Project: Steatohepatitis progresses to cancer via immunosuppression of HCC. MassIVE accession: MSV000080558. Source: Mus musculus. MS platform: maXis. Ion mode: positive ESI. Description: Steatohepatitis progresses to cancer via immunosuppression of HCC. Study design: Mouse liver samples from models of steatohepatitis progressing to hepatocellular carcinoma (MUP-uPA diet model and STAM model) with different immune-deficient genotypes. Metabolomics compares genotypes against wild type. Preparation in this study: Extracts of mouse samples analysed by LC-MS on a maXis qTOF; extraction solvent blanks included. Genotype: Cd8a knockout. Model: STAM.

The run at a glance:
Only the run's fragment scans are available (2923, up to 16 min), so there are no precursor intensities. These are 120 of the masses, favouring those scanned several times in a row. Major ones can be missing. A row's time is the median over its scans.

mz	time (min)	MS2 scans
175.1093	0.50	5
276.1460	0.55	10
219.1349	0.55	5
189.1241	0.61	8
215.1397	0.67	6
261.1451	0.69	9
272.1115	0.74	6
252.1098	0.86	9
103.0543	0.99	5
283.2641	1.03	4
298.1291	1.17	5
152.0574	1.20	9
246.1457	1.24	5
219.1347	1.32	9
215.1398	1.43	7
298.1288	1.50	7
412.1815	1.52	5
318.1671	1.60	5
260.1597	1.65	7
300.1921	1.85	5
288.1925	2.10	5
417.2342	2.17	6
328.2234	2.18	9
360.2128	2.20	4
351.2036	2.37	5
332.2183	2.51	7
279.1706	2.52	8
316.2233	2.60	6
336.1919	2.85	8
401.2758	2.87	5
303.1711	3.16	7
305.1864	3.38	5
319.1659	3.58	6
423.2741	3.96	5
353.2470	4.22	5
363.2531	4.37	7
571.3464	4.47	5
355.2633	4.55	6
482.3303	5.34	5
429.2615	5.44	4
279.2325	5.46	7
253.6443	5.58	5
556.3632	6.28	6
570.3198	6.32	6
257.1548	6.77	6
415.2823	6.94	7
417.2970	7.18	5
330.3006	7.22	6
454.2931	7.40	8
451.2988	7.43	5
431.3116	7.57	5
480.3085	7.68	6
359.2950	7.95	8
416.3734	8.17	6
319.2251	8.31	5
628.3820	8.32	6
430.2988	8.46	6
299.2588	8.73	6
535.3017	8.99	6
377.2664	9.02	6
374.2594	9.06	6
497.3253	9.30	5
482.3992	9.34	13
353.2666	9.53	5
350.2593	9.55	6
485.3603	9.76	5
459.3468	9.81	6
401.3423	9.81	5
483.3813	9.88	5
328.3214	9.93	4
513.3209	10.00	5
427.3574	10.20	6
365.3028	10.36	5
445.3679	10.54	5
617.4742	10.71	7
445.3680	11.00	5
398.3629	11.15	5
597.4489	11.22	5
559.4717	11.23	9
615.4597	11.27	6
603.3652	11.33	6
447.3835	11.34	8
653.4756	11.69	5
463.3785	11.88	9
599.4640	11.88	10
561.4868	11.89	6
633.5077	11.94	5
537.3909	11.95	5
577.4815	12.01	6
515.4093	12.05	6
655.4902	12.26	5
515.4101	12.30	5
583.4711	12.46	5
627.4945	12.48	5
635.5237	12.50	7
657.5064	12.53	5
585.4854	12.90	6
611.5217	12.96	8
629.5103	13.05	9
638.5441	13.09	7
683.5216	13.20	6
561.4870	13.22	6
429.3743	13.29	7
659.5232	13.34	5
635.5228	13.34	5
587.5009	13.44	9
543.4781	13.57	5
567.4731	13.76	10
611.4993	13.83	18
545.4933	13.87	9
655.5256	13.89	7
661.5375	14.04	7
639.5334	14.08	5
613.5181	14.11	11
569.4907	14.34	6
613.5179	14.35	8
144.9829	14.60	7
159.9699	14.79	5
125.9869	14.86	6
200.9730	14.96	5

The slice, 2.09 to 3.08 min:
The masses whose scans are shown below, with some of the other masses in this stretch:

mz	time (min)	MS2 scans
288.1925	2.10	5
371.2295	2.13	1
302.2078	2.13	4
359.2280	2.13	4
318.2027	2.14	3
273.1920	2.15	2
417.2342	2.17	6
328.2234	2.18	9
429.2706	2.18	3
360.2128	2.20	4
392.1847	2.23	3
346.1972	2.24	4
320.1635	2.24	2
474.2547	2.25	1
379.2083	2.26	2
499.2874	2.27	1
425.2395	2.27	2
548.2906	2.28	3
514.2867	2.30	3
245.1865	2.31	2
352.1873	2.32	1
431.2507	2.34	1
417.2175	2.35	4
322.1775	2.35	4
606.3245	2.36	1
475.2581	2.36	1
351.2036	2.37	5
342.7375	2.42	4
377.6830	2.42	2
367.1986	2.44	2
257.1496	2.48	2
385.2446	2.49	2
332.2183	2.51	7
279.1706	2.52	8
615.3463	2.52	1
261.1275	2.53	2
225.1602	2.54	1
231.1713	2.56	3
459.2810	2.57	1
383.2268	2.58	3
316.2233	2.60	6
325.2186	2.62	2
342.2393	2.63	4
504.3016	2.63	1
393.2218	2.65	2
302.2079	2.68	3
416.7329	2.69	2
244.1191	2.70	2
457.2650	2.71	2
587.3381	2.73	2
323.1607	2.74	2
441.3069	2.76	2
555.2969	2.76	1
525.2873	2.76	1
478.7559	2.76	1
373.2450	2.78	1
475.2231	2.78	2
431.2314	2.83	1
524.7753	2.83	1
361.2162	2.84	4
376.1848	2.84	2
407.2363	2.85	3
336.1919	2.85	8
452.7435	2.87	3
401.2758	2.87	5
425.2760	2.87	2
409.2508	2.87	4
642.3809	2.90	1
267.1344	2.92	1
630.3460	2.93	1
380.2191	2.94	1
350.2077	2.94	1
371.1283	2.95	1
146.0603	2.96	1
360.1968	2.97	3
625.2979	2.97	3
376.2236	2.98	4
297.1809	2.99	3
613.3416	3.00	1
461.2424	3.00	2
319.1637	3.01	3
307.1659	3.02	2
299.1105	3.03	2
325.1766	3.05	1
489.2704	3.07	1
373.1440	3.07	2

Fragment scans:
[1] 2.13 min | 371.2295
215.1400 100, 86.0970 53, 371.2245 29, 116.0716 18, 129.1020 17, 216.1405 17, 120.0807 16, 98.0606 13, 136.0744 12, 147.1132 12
Best ion formula, uncertain: C17H31N4O5+. Another ion of the same compound would help confirm this.
Peaks: 371.2245 = precursor; 147.1132 = C6H15N2O2+; 136.0744 = C6H8N4+•; 129.1020 = C6H13N2O+; 120.0807 = C8H10N+; 98.0606 = C5H8NO+; 86.0970 = C5H12N+

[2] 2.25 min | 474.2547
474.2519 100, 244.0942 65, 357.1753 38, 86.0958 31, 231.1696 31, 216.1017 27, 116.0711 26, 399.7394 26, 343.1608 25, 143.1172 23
Low-mass fragments fit 116.0711 C5H10NO2+, 86.0958 C5H12N+. Often a marker: 86.0958 (leucine or isoleucine immonium); isomers are possible.

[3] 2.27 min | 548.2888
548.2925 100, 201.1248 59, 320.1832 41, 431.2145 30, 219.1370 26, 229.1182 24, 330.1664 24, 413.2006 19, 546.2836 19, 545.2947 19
No annotation.

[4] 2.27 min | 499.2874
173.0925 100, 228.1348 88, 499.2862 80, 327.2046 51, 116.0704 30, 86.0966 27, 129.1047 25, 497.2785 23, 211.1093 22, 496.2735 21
Low-mass fragments fit 116.0704 C5H10NO2+, 86.0966 C5H12N+. Often a marker: 86.0966 (leucine or isoleucine immonium); isomers are possible.

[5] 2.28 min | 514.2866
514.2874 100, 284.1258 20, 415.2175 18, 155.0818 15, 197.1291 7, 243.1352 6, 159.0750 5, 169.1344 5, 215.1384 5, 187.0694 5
C23H40N5O8+; most likely C23H39N5O8 as [M+H]+. No structure assigned.
Peaks: 514.2874 = precursor; 415.2175 = C18H31N4O7+; 284.1258 = C14H20O6+•; 215.1384 = C10H19N2O3+; 197.1291 = C10H17N2O2+; 187.0694 = C5H9N5O3+•; 155.0818 = C7H11N2O2+

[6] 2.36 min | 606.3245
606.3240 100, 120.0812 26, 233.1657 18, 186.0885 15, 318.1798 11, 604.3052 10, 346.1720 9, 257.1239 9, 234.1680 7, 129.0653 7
C28H44N7O8+; most likely C28H43N7O8 as [M+H]+. No structure assigned. Likely class: Polypeptides.
Peaks: 606.3240 = precursor; 346.1720 = C13H24N5O6+; 129.0653 = C5H9N2O2+; 120.0812 = C8H10N+

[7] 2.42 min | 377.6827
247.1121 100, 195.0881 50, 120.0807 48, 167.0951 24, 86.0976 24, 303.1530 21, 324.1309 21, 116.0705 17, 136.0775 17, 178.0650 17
Low-mass fragments fit 120.0807 C8H10N+, 116.0705 C5H10NO2+. Often a marker: 120.0807 (phenylalanine immonium); isomers are possible.

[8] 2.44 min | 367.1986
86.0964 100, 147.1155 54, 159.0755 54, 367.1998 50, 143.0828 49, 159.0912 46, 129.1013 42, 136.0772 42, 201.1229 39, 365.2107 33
Low-mass fragments fit 159.0912 C10H11N2+, 86.0964 C5H12N+. Often a marker: 159.0912 (tryptophan immonium), 86.0964 (leucine or isoleucine immonium); isomers are possible.

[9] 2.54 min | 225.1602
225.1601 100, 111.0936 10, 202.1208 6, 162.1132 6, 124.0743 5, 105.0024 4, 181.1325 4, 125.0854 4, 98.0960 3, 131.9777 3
Low-mass fragments fit 98.0960 C6H12N+.

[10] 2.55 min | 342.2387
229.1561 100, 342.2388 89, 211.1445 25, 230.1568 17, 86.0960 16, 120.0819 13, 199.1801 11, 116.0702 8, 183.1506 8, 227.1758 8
diprotin A, CCC(C)C(N)C(=O)N1CCCC1C(=O)NC(C(=O)O)C(C)CC or a close isomer (C17H31N3O4, [M+H]+). Likely class: Carboxylic acids and derivatives.
Candidates for C17H31N3O4 [M+H]+, with the chance of each: diprotin A, CCC(C)C(N)C(=O)N1CCCC1C(=O)NC(C(=O)O)C(C)CC 0.31; Leu-Pro-Ile, CCC(C)C(NC(=O)C1CCCN1C(=O)C(N)CC(C)C)C(=O)O 0.06; Ile-Pro-Leu, CCC(C)C(N)C(=O)N1CCCC1C(=O)NC(CC(C)C)C(=O)O 0.04; Leu-Pro-Leu, CC(C)CC(N)C(=O)N1CCCC1C(=O)NC(CC(C)C)C(=O)O 0.03; something else 0.56
Peaks: 342.2388 = precursor; 229.1561 = C14H19N3+•; 227.1758 = C12H23N2O2+; 211.1445 = C11H19N2O2+; 199.1801 = C11H23N2O+; 116.0702 = C5H10NO2+; 86.0960 = C5H12N+

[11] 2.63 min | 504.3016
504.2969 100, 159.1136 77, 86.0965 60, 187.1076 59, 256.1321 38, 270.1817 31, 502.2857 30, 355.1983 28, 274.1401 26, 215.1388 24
Low-mass fragments fit 86.0965 C5H12N+. Often a marker: 86.0965 (leucine or isoleucine immonium); isomers are possible.

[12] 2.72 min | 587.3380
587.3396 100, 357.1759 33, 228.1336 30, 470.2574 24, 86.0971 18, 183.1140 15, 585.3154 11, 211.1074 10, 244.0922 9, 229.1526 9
Best ion formula, uncertain: C26H47N6O9+. This scan alone may not settle the call.
Peaks: 587.3396 = precursor; 357.1759 = C15H25N4O6+; 244.0922 = C9H14N3O5+; 228.1336 = C10H18N3O3+; 211.1074 = C10H15N2O3+; 86.0971 = C5H12N+

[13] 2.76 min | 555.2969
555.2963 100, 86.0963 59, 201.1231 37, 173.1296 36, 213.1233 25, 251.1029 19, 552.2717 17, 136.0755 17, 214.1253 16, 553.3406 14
Low-mass fragments fit 136.0755 C8H10NO+, 86.0963 C5H12N+. Often a marker: 136.0755 (tyrosine immonium), 86.0963 (leucine or isoleucine immonium); isomers are possible.

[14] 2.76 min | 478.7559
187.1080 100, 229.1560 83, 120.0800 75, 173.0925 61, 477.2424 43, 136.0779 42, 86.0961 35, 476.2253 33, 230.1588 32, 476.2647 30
Low-mass fragments fit 120.0800 C8H10N+, 86.0961 C5H12N+. Often a marker: 120.0800 (phenylalanine immonium), 86.0961 (leucine or isoleucine immonium); isomers are possible.

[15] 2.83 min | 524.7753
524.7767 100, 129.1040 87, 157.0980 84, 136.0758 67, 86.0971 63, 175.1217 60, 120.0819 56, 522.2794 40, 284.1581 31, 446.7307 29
Low-mass fragments fit 136.0758 C8H10NO+. Often a marker: 136.0758 (tyrosine immonium); isomers are possible.

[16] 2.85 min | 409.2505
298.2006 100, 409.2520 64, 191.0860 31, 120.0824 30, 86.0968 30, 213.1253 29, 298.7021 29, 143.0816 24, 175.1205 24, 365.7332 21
Low-mass fragments fit 143.0816 C6H11N2O2+, 86.0968 C5H12N+. Often a marker: 86.0968 (leucine or isoleucine immonium); isomers are possible.

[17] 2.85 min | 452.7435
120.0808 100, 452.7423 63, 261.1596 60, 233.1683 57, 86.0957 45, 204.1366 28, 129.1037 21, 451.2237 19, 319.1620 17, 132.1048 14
Low-mass fragments fit 120.0808 C8H10N+, 86.0957 C5H12N+. Often a marker: 120.0808 (phenylalanine immonium), 86.0957 (leucine or isoleucine immonium); isomers are possible.

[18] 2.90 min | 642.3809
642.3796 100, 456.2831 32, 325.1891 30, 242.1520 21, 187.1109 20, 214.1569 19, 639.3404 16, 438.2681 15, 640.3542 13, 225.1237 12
Best ion formula, uncertain: C29H52N7O9+. This scan alone may not settle the call.
Peaks: 642.3796 = precursor; 225.1237 = C11H17N2O3+; 187.1109 = C13H15O+

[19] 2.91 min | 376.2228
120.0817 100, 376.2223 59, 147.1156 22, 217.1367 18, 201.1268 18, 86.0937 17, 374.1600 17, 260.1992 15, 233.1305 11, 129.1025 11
Best ion formula, uncertain: C20H30N3O4+. This scan alone may not settle the call.

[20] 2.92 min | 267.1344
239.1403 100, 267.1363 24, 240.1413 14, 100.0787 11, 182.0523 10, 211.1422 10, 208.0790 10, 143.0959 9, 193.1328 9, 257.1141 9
Precursor loses CO to 239.1403.

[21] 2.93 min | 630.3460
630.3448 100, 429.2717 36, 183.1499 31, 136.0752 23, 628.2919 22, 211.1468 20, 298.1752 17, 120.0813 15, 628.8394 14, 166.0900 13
Low-mass fragments fit 120.0813 C8H10N+. Often a marker: 120.0813 (phenylalanine immonium); isomers are possible.

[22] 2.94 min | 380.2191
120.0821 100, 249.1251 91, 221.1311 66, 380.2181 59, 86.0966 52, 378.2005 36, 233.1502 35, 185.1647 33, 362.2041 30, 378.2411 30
C19H30N3O5+; most likely C19H29N3O5 as [M+H]+. No structure assigned.

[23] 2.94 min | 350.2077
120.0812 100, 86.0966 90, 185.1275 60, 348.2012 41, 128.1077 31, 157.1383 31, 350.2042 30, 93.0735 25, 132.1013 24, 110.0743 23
C18H28N3O4+; most likely C18H27N3O4 as [M+H]+. No structure assigned.

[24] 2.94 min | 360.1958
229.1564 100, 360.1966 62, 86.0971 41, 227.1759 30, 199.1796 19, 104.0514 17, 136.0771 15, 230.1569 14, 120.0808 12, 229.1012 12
C16H30N3O4S+; most likely C16H29N3O4S as [M+H]+. No structure assigned.
Candidates for C16H29N3O4S [M+H]+, with the chance of each: Met-Pro-Ile, CCC(C)C(NC(=O)C1CCCN1C(=O)C(N)CCSC)C(=O)O 0.15; Met-Pro-Leu, CSCCC(N)C(=O)N1CCCC1C(=O)NC(CC(C)C)C(=O)O 0.05; something else 0.80
Peaks: 360.1966 = precursor; 229.1564 = C14H19N3+•; 229.1012 = C10H17N2O2S+; 227.1759 = C12H23N2O2+; 199.1796 = C11H23N2O+; 120.0808 = C8H10N+; 86.0971 = C5H12N+

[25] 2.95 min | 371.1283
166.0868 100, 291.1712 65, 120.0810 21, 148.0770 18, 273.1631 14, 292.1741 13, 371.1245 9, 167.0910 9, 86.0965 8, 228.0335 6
Precursor loses SO3 to 291.1712. Low-mass fragments fit 120.0810 C8H10N+, 86.0965 C5H12N+. Often a marker: 120.0810 (phenylalanine immonium); isomers are possible.

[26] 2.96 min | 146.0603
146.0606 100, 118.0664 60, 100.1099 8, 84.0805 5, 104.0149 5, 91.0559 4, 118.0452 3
Best ion formula, uncertain: C9H8NO+.

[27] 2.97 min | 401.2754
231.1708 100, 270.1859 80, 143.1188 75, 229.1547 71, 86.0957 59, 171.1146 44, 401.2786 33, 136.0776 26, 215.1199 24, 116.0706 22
C19H37N4O5+; most likely C19H36N4O5 as [M+H]+. No structure assigned.
Peaks: 401.2786 = precursor; 270.1859 = C18H24NO+; 231.1708 = C11H23N2O3+; 229.1547 = C11H21N2O3+; 116.0706 = C5H10NO2+; 86.0957 = C5H12N+

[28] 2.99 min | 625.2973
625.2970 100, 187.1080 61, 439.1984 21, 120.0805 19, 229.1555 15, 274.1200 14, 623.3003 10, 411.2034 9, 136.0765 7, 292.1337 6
Best ion formula, uncertain: C31H41N6O8+. This scan alone may not settle the call.
Peaks: 625.2970 = precursor; 292.1337 = C19H18NO2+; 187.1080 = C8H15N2O3+; 136.0765 = C8H10NO+; 120.0805 = C8H10N+

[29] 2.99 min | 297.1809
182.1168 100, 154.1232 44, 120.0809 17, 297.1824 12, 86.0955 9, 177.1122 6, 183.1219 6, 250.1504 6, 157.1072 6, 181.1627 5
Best ion formula, uncertain: C15H25N2O4+.
Peaks: 297.1824 = precursor; 182.1168 = C10H16NO2+; 154.1232 = C9H16NO+; 120.0809 = C8H10N+; 86.0955 = C5H12N+

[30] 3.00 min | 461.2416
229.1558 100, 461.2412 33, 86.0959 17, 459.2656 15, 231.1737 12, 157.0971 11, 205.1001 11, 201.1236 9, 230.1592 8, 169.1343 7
Composition C20H37N4O6S+; not identified further. This scan alone may not settle the call.

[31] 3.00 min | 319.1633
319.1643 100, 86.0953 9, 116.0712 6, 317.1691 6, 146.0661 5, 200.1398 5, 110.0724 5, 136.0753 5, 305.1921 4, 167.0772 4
Best ion formula, uncertain: C15H24N2NaO4+. Another ion of the same compound would help confirm this.

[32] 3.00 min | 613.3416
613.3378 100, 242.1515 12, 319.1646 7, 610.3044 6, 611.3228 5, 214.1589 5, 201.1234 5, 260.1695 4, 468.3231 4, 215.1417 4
Best ion formula, uncertain: C26H54NaO14+. Another ion of the same compound would help confirm this.

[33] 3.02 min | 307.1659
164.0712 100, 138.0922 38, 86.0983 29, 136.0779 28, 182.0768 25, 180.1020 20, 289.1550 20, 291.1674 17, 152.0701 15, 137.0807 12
Best ion formula, uncertain: C16H23N2O4+.
Peaks: 289.1550 = C16H21N2O3+; 180.1020 = C10H14NO2+; 164.0712 = C9H10NO2+; 152.0701 = C8H10NO2+

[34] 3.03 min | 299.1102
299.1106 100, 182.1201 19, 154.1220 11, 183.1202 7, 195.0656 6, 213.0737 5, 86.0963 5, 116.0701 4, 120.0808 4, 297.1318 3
Low-mass fragments fit 120.0808 C8H10N+, 116.0701 C5H10NO2+, 86.0963 C5H12N+. Often a marker: 120.0808 (phenylalanine immonium), 86.0963 (leucine or isoleucine immonium); isomers are possible.

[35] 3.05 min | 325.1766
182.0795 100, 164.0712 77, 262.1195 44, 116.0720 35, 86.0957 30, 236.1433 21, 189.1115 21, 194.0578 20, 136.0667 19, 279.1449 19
Best ion formula, uncertain: C16H25N2O5+. Another ion of the same compound would help confirm this.

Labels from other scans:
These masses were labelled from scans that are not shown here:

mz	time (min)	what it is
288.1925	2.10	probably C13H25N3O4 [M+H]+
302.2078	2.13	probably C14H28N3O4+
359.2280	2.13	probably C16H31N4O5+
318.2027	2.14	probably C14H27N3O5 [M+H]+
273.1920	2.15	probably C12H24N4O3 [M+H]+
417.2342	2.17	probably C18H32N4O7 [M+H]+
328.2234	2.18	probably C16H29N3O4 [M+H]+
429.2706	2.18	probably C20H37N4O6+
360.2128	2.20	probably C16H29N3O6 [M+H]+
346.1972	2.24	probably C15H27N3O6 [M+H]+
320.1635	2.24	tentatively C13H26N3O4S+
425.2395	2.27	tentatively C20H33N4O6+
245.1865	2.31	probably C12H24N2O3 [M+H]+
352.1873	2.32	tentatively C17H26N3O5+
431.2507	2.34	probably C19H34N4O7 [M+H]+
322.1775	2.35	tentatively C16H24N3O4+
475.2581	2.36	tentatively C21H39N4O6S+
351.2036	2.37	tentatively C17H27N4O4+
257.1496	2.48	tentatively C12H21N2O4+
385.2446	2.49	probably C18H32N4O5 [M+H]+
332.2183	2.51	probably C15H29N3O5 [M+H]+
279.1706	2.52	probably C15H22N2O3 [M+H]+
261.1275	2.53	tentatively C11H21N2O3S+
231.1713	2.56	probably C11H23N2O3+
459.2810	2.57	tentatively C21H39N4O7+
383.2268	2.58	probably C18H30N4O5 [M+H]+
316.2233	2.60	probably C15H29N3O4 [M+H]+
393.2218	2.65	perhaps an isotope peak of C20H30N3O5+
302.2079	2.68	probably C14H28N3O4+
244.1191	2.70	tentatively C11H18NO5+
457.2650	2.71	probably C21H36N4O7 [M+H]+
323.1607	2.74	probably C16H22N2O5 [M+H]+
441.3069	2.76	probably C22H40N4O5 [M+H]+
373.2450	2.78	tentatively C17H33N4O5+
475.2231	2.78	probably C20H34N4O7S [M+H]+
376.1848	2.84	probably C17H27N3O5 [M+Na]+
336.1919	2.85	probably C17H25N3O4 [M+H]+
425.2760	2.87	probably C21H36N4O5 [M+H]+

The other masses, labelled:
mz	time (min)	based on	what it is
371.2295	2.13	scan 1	tentatively C17H31N4O5+
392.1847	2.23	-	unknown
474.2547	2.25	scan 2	unknown
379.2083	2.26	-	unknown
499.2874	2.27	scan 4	unknown
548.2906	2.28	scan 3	unknown
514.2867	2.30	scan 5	probably C23H39N5O8 [M+H]+
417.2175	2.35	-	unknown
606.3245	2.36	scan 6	probably C28H43N7O8 [M+H]+
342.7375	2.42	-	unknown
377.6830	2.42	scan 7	unknown
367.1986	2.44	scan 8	unknown
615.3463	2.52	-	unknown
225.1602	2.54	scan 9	unknown
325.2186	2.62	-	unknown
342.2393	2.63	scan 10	diprotin A or an isomer, C17H31N3O4 [M+H]+
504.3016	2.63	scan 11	unknown
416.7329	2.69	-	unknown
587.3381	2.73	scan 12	tentatively C26H47N6O9+
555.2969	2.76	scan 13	unknown
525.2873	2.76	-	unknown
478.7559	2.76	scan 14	unknown
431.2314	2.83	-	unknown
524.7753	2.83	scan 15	unknown
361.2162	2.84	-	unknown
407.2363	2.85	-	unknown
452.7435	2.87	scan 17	unknown
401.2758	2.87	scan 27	probably C19H36N4O5 [M+H]+
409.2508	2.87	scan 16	unknown
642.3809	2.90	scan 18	tentatively C29H52N7O9+
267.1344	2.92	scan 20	unknown
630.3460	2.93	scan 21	unknown
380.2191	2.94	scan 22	probably C19H29N3O5 [M+H]+
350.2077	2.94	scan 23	probably C18H27N3O4 [M+H]+
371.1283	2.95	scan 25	unknown
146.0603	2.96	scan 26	tentatively C9H8NO+
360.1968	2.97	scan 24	probably C16H29N3O4S [M+H]+
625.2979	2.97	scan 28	tentatively C31H41N6O8+
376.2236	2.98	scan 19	tentatively C20H30N3O4+
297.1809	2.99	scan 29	tentatively C15H25N2O4+
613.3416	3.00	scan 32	tentatively C26H54NaO14+
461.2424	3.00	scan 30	probably C20H37N4O6S+
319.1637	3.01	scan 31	tentatively C15H24N2NaO4+
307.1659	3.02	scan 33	tentatively C16H23N2O4+
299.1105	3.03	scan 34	unknown
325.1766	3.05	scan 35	tentatively C16H25N2O5+
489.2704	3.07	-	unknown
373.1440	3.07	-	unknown